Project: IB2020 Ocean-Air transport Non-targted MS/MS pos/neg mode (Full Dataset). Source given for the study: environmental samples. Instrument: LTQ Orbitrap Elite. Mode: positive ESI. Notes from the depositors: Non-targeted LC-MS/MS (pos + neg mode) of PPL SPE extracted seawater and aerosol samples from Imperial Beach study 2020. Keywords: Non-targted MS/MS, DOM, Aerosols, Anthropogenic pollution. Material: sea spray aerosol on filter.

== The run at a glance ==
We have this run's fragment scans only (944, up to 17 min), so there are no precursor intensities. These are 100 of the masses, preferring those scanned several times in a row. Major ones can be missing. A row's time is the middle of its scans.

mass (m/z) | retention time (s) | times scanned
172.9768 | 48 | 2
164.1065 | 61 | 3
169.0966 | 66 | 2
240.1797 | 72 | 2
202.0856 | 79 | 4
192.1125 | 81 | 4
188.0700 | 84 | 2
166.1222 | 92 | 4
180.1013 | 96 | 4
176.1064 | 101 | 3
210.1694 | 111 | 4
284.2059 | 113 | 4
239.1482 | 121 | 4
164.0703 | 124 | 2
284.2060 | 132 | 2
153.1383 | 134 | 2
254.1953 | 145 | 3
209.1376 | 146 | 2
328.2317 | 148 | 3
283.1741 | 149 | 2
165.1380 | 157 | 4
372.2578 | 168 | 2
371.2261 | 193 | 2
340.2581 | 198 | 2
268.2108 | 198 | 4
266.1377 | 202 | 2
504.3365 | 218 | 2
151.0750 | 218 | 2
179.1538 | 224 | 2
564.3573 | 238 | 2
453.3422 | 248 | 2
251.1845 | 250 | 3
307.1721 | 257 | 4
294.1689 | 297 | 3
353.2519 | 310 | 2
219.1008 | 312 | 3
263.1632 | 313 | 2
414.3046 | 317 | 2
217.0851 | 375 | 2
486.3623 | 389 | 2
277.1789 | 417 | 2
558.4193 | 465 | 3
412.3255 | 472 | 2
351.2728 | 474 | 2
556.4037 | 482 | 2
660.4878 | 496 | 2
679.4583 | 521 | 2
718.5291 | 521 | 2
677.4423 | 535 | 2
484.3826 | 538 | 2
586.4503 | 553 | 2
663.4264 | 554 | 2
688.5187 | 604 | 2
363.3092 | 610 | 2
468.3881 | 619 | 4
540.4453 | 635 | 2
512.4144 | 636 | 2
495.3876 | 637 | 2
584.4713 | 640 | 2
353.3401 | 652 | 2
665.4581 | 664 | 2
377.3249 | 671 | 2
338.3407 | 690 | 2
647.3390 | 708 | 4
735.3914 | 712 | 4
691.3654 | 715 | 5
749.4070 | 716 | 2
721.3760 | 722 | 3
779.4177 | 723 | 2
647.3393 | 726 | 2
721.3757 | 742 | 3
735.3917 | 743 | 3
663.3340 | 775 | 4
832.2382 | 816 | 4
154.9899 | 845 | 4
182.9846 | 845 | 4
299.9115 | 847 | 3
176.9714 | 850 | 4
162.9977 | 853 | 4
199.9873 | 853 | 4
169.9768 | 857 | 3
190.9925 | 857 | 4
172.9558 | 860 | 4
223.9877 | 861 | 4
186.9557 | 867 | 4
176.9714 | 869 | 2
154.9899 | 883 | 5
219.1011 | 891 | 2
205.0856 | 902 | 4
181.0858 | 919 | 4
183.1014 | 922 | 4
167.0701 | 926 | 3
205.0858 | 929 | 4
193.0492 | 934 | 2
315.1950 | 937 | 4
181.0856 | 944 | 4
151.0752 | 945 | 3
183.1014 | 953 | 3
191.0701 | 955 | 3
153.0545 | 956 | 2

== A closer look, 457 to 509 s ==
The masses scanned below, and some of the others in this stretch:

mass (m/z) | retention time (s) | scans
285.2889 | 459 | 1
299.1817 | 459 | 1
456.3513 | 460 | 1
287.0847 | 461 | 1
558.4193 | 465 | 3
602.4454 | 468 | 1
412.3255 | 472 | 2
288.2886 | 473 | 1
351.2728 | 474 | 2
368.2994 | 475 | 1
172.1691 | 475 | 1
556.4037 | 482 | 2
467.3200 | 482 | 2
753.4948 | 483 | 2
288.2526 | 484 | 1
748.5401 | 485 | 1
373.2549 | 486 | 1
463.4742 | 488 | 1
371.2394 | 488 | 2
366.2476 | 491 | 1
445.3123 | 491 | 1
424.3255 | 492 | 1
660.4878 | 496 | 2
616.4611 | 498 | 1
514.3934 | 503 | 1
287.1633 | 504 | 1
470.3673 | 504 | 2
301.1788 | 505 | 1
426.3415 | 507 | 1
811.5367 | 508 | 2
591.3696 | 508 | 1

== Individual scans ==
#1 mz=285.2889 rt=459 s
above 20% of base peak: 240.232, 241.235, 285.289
Likely formula C17H36N2O ([M+H]+, ion C17H37N2O+). Estimated probability 0.90.
Possible structures for C17H36N2O [M+H]+ (probability): N-[2-(dimethylamino)ethyl]tridecanamide, CCCCCCCCCCCCC(=O)NCCN(C)C: 0.25; N-[3-(Dimethylamino)propyl]dodecanamide, CCCCCCCCCCCC(=O)NCCCN(C)C: 0.11; N-[3-(ethylamino)propyl]dodecanamide, CCCCCCCCCCCC(=O)NCCCNCC: 0.05; not listed: 0.59
Peak assignments: 285.289 = C17H37N2O+ (precursor); 240.232 = C15H30NO+ (loss of C2H7N)

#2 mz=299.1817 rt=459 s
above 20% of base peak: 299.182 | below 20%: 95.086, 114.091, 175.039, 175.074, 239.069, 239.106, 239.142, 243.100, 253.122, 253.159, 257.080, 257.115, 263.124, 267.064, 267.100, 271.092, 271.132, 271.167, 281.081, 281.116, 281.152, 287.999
Fragments with one fitting formula: 95.086 C7H11+.

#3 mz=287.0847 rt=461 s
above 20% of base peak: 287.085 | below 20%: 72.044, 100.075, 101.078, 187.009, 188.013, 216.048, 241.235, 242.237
Fragments with one fitting formula: 100.075 C5H10NO+, 72.044 C3H6NO+.

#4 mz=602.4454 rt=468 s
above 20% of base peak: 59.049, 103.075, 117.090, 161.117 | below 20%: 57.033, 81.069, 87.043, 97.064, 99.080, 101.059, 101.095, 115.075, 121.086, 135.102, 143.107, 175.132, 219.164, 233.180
Likely formula C29H60O11 ([M+NH4]+, ion C29H64NO11+). Estimated probability 0.98.
Possible structures for C29H60O11 [M+NH4]+ (probability): CC(O)COC(C)COC(C)COC(C)COC(C)COC(C)COC(C)COC(C)COC(C)COCCO (in silico): 0.09; CCOCC(O)COC(C)COC(C)COC(C)COC(C)COC(C)COC(C)COC(C)COC(C)CO: 0.04; not listed: 0.87
Peak assignments: 175.132 = C9H19O3+; 161.117 = C8H17O3+; 117.090 = C6H13O2+; 115.075 = C6H11O2+; 103.075 = C5H11O2+; 101.059 = C5H9O2+; 99.080 = C6H11O+; 59.049 = C3H7O+

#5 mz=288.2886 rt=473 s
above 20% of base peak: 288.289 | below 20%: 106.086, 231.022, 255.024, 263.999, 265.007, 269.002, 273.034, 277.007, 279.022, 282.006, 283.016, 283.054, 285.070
Composition C17H38NO2+; not identified further. A better scan would help confirm this.

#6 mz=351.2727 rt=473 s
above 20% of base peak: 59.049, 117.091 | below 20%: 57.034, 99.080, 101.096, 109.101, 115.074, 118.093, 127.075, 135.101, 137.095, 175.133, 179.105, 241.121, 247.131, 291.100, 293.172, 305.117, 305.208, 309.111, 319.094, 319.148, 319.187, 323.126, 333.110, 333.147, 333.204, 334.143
Likely formula C18H38O6 ([M+H]+, ion C18H39O6+). Estimated probability 0.96. Class: Organooxygen compounds.
Possible structures for C18H38O6 [M+H]+ (probability): CCCOC(C)COC(C)COC(C)COC(C)COC(C)CO: 0.10; CC(C)OC(C)COC(C)COC(C)COC(C)COC(C)CO: 0.09; CC(O)COC(C)COC(C)COC(C)COC(C)COC(C)C (in silico): 0.08; not listed: 0.73
Peak assignments: 175.133 = C9H19O3+ (loss of C9H20O3); 127.075 = C7H11O2+; 117.091 = C6H13O2+; 101.096 = C6H13O+; 99.080 = C6H11O+; 59.049 = C3H7O+; 57.034 = C3H5O+

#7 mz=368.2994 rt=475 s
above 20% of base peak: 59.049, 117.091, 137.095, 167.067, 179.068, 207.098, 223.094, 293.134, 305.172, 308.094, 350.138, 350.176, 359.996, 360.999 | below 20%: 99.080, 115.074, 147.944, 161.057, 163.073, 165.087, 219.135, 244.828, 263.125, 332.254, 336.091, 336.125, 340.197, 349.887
Appears at about the same time as scan 6, and the two masses fit one molecule, C18H38O6, as [M+H]+ there and [M+NH4]+ here. That would make the ion C18H42NO6+.

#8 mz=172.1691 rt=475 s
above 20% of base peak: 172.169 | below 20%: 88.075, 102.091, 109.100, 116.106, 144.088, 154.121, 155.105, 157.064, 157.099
Likely formula C10H21NO ([M+H]+, ion C10H22NO+). Estimated probability 0.95.
Possible structures for C10H21NO [M+H]+ (probability): Decanamide, CCCCCCCCCC(N)=O: 0.13; not listed: 0.87
Peak assignments: 172.169 = C10H22NO+ (precursor); 116.106 = C6H14NO+ (loss of C4H8); 109.100 = C8H13+; 102.091 = C5H12NO+ (loss of C5H10); 88.075 = C4H10NO+ (loss of C6H12)

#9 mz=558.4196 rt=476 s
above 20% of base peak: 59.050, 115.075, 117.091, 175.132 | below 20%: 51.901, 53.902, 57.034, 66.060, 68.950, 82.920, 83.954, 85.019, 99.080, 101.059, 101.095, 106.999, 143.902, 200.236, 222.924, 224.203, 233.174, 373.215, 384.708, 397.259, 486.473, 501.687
Likely PPG (9), CC(O)COC(C)COC(C)COC(C)COC(C)COC(C)COC(C)COC(C)COC(C)CO (C27H56O10, [M+NH4]+). Estimated probability 0.89. Class: Organooxygen compounds.
Possible structures for C27H56O10 [M+NH4]+ (probability): PPG (9), CC(O)COC(C)COC(C)COC(C)COC(C)COC(C)COC(C)COC(C)COC(C)CO: 0.89; not listed: 0.11
Peak assignments: 233.174 = C12H25O4+; 200.236 = C13H30N+; 175.132 = C9H19O3+; 117.091 = C6H13O2+; 115.075 = C6H11O2+; 101.095 = C6H13O+; 101.059 = C5H9O2+; 99.080 = C6H11O+; 59.050 = C3H7O+; 57.034 = C3H5O+

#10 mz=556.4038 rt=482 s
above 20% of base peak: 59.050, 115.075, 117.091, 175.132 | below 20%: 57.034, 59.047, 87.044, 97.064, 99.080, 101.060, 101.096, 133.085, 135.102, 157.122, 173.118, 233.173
Likely formula C27H54O10 ([M+NH4]+, ion C27H58NO10+). Estimated probability 0.86. Class: Organooxygen compounds.
Peak assignments: 233.173 = C12H25O4+; 175.132 = C9H19O3+; 117.091 = C6H13O2+; 115.075 = C6H11O2+; 101.096 = C6H13O+; 99.080 = C6H11O+; 97.064 = C6H9O+; 59.050 = C3H7O+

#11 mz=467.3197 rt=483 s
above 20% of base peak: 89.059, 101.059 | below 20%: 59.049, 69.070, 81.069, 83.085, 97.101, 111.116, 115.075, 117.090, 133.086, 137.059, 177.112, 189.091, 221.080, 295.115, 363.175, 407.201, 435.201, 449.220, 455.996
Likely formula C23H46O9 ([M+H]+, ion C23H47O9+). Estimated probability 0.91.
Possible structures for C23H46O9 [M+H]+ (probability): CC(=O)OC(C)COC(C)COC(C)COC(C)COC(C)COC(C)COC(C)CO (in silico): 0.10; CC(=O)OCC(C)OCC(C)OCC(C)OCC(C)OCC(C)OCC(C)OCC(C)O (in silico): 0.04; not listed: 0.86
Peak assignments: 133.086 = C6H13O3+; 111.116 = C8H15+; 101.059 = C5H9O2+; 97.101 = C7H13+; 89.059 = C4H9O2+

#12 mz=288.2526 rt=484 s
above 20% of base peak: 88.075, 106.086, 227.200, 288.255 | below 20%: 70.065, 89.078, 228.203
[M+H]+ of C16H33NO3; a weak lead is Lauryl diethanolamide, CCCCCCCCCCCC(=O)N(CCO)CCO or something close to it. Estimated probability 0.61.
Peak assignments: 288.255 = C16H34NO3+ (precursor); 227.200 = C14H27O2+ (loss of C2H7NO); 106.086 = C4H12NO2+ (loss of C12H22O); 88.075 = C4H10NO+; 70.065 = C4H8N+

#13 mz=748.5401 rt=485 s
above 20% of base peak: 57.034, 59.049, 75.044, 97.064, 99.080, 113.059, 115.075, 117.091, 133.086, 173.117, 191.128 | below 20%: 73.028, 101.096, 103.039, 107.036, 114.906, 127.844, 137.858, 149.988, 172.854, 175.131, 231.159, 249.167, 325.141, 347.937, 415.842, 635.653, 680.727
Likely formula C36H74O14 ([M+NH4]+, ion C36H78NO14+). Estimated probability 0.77.
Peak assignments: 231.159 = C12H23O4+; 191.128 = C9H19O4+; 175.131 = C9H19O3+; 173.117 = C9H17O3+; 133.086 = C6H13O3+; 117.091 = C6H13O2+; 115.075 = C6H11O2+; 113.059 = C6H9O2+; 103.039 = C4H7O3+; 101.096 = C6H13O+; 99.080 = C6H11O+; 97.064 = C6H9O+; 75.044 = C3H7O2+; 73.028 = C3H5O2+; 59.049 = C3H7O+; 57.034 = C3H5O+

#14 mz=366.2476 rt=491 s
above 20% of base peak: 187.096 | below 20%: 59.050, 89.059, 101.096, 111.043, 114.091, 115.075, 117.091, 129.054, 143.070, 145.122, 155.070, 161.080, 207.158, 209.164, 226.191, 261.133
Likely formula C17H32O7 ([M+NH4]+, ion C17H36NO7+). Estimated probability 0.97.
Possible structures for C17H32O7 [M+NH4]+ (probability): CCCCOCCOCCOCCOC(=O)CCCCC(=O)OC (in silico): 0.15; not listed: 0.85
Peak assignments: 207.158 = C10H23O4+ (loss of C7H13NO3); 187.096 = C9H15O4+; 161.080 = C7H13O4+; 155.070 = C8H11O3+; 143.070 = C7H11O3+; 129.054 = C6H9O3+; 115.075 = C6H11O2+; 101.096 = C6H13O+

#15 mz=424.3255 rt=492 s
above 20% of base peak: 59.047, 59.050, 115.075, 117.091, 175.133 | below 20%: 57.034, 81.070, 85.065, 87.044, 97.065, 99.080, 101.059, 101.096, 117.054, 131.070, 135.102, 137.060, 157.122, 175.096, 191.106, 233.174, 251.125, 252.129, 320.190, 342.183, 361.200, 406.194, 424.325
[M+NH4]+ of C21H42O7; best candidate, uncertain: C=CCOCC(C)OCC(C)OCC(C)OCC(C)OCC(C)OCC(C)O. Estimated probability 0.52. Class: Organooxygen compounds. A better scan would help confirm this.
Possible structures for C21H42O7 [M+NH4]+ (probability): C=CCOCC(C)OCC(C)OCC(C)OCC(C)OCC(C)OCC(C)O: 0.52; C=CCOC(C)COC(C)COC(C)COC(C)COC(C)COC(C)CO (in silico): 0.03; not listed: 0.45
Peak assignments: 424.325 = C21H46NO7+ (precursor); 233.174 = C12H25O4+ (loss of C9H21NO3); 175.133 = C9H19O3+; 175.096 = C8H15O4+; 157.122 = C9H17O2+; 137.060 = C8H9O2+; 135.102 = C6H15O3+; 131.070 = C6H11O3+; 117.091 = C6H13O2+; 117.054 = C5H9O3+; 115.075 = C6H11O2+; 101.096 = C6H13O+; 101.059 = C5H9O2+; 99.080 = C6H11O+; 97.065 = C6H9O+; 85.065 = C5H9O+; 59.050 = C3H7O+; 57.034 = C3H5O+

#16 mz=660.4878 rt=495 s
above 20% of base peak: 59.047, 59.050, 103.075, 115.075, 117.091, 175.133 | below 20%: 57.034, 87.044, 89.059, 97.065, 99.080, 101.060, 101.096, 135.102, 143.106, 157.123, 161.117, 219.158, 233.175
Likely formula C32H66O12 ([M+NH4]+, ion C32H70NO12+). Estimated probability 0.96. Class: Organooxygen compounds.
Possible structures for C32H66O12 [M+NH4]+ (probability): CCOCC(O)COC(C)COC(C)COC(C)COC(C)COC(C)COC(C)COC(C)COC(C)COC(C)CO: 0.07; CC(CO)OCC(C)OCC(C)OCC(C)OCC(C)OCC(C)OCC(C)OCC(C)OCC(C)OCC(C)OCCO (in silico): 0.06; not listed: 0.87
Peak assignments: 219.158 = C11H23O4+; 175.133 = C9H19O3+; 161.117 = C8H17O3+; 117.091 = C6H13O2+; 115.075 = C6H11O2+; 103.075 = C5H11O2+; 101.096 = C6H13O+; 101.060 = C5H9O2+; 99.080 = C6H11O+; 87.044 = C4H7O2+; 59.050 = C3H7O+

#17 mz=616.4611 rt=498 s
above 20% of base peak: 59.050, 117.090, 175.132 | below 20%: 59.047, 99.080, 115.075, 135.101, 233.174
[M+NH4]+ of C30H62O11; best candidate, uncertain: PPG (10), CC(O)COC(C)COC(C)COC(C)COC(C)COC(C)COC(C)COC(C)COC(C)COC(C)CO. Estimated probability 0.65. Class: Organooxygen compounds.
Possible structures for C30H62O11 [M+NH4]+ (probability): PPG (10), CC(O)COC(C)COC(C)COC(C)COC(C)COC(C)COC(C)COC(C)COC(C)COC(C)CO: 0.65; CC(O)COC(C)COC(C)COC(C)COC(C)COCC(C)OCC(C)OCC(C)OCC(C)OCC(C)O: 0.07; not listed: 0.28
Peak assignments: 233.174 = C12H25O4+; 175.132 = C9H19O3+; 135.101 = C6H15O3+; 117.090 = C6H13O2+; 115.075 = C6H11O2+; 99.080 = C6H11O+; 59.050 = C3H7O+

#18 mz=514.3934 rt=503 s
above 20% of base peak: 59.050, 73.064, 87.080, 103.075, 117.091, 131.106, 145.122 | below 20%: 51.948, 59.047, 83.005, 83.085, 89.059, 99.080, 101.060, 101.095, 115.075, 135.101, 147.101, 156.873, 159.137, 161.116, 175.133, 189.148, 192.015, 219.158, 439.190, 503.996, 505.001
Likely formula C25H52O9 ([M+NH4]+, ion C25H56NO9+). Estimated probability 0.94.
Peak assignments: 219.158 = C11H23O4+; 189.148 = C10H21O3+; 175.133 = C9H19O3+; 161.116 = C8H17O3+; 159.137 = C9H19O2+; 147.101 = C7H15O3+; 145.122 = C8H17O2+; 131.106 = C7H15O2+; 117.091 = C6H13O2+; 115.075 = C6H11O2+; 103.075 = C5H11O2+; 101.095 = C6H13O+; 101.060 = C5H9O2+; 99.080 = C6H11O+; 89.059 = C4H9O2+; 87.080 = C5H11O+; 83.085 = C6H11+; 73.064 = C4H9O+; 59.050 = C3H7O+

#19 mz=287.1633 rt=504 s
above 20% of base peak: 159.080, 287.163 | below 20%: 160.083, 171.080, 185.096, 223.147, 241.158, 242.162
Composition C18H23O3+; not identified further. Estimated probability 1.00. Class: Prenol lipids.
Peak assignments: 287.163 = C18H23O3+ (precursor); 241.158 = C17H21O+ (loss of CH2O2); 185.096 = C13H13O+ (loss of C5H10O2); 171.080 = C12H11O+ (loss of C6H12O2); 159.080 = C11H11O+ (loss of C7H12O2)

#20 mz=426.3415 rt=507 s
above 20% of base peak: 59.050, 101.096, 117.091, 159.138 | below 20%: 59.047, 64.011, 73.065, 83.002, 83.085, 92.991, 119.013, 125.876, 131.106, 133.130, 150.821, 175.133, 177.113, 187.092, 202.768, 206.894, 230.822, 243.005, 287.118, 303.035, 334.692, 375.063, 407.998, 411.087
Likely formula C21H44O7 ([M+NH4]+, ion C21H48NO7+). Estimated probability 0.92. Class: Organooxygen compounds.
Possible structures for C21H44O7 [M+NH4]+ (probability): CC(O)COC(C)COC(C)COC(C)COC(C)COC(C)COC(C)C (in silico): 0.12; CC(C)OC(C)COC(C)COC(C)COC(C)COC(C)COC(C)CO: 0.09; not listed: 0.79
Peak assignments: 175.133 = C9H19O3+; 159.138 = C9H19O2+; 131.106 = C7H15O2+; 117.091 = C6H13O2+; 101.096 = C6H13O+; 83.085 = C6H11+; 73.065 = C4H9O+; 59.050 = C3H7O+

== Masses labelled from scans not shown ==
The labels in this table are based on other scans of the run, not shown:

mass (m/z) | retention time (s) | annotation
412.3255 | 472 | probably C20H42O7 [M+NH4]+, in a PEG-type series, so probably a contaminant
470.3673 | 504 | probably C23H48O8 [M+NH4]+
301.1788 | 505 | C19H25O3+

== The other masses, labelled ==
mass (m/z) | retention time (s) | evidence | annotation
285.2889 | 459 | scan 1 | probably C17H36N2O [M+H]+
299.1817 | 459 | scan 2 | not assigned
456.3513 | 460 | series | likely a PEG-type polymer or detergent, one of a series with steps of C2H4O
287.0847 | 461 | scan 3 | not assigned
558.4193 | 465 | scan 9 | likely PPG (9), C27H56O10 [M+NH4]+, usually a lab contaminant
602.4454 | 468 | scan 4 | probably C29H60O11 [M+NH4]+
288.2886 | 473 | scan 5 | probably C17H38NO2+
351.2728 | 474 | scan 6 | probably C18H38O6 [M+H]+
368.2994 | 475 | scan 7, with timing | probably [M+NH4]+ of the molecule that gives 351.2728 (C18H38O6)
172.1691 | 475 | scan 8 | probably C10H21NO [M+H]+
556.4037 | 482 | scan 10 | probably C27H54O10 [M+NH4]+
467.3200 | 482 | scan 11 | probably C23H46O9 [M+H]+
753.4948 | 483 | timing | probably [M+Na]+ of the molecule that gives 748.5401 (C36H74O14)
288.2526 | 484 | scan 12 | tentatively Lauryl diethanolamide or an isomer, C16H33NO3 [M+H]+, usually a lab contaminant
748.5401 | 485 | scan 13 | probably C36H74O14 [M+NH4]+
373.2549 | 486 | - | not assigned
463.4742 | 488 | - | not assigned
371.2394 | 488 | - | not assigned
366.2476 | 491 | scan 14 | probably C17H32O7 [M+NH4]+
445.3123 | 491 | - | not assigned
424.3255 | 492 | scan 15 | tentatively C=CCOCC(C)OCC(C)OCC(C)OCC(C)OCC(C)OCC(C)O, C21H42O7 [M+NH4]+, usually a lab contaminant
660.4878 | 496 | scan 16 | probably C32H66O12 [M+NH4]+
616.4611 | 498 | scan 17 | tentatively PPG (10), C30H62O11 [M+NH4]+, usually a lab contaminant
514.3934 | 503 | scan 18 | probably C25H52O9 [M+NH4]+
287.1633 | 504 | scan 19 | C18H23O3+
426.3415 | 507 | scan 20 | probably C21H44O7 [M+NH4]+
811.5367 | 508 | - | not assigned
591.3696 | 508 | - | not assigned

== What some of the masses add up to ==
- At 474 s, 2 masses probably come from one molecule, C18H38O6: 351.2728 [M+H]+ and 368.2994 [M+NH4]+.
- At 485 s, 2 masses probably come from one molecule, C36H74O14: 748.5401 [M+NH4]+ and 753.4948 [M+Na]+.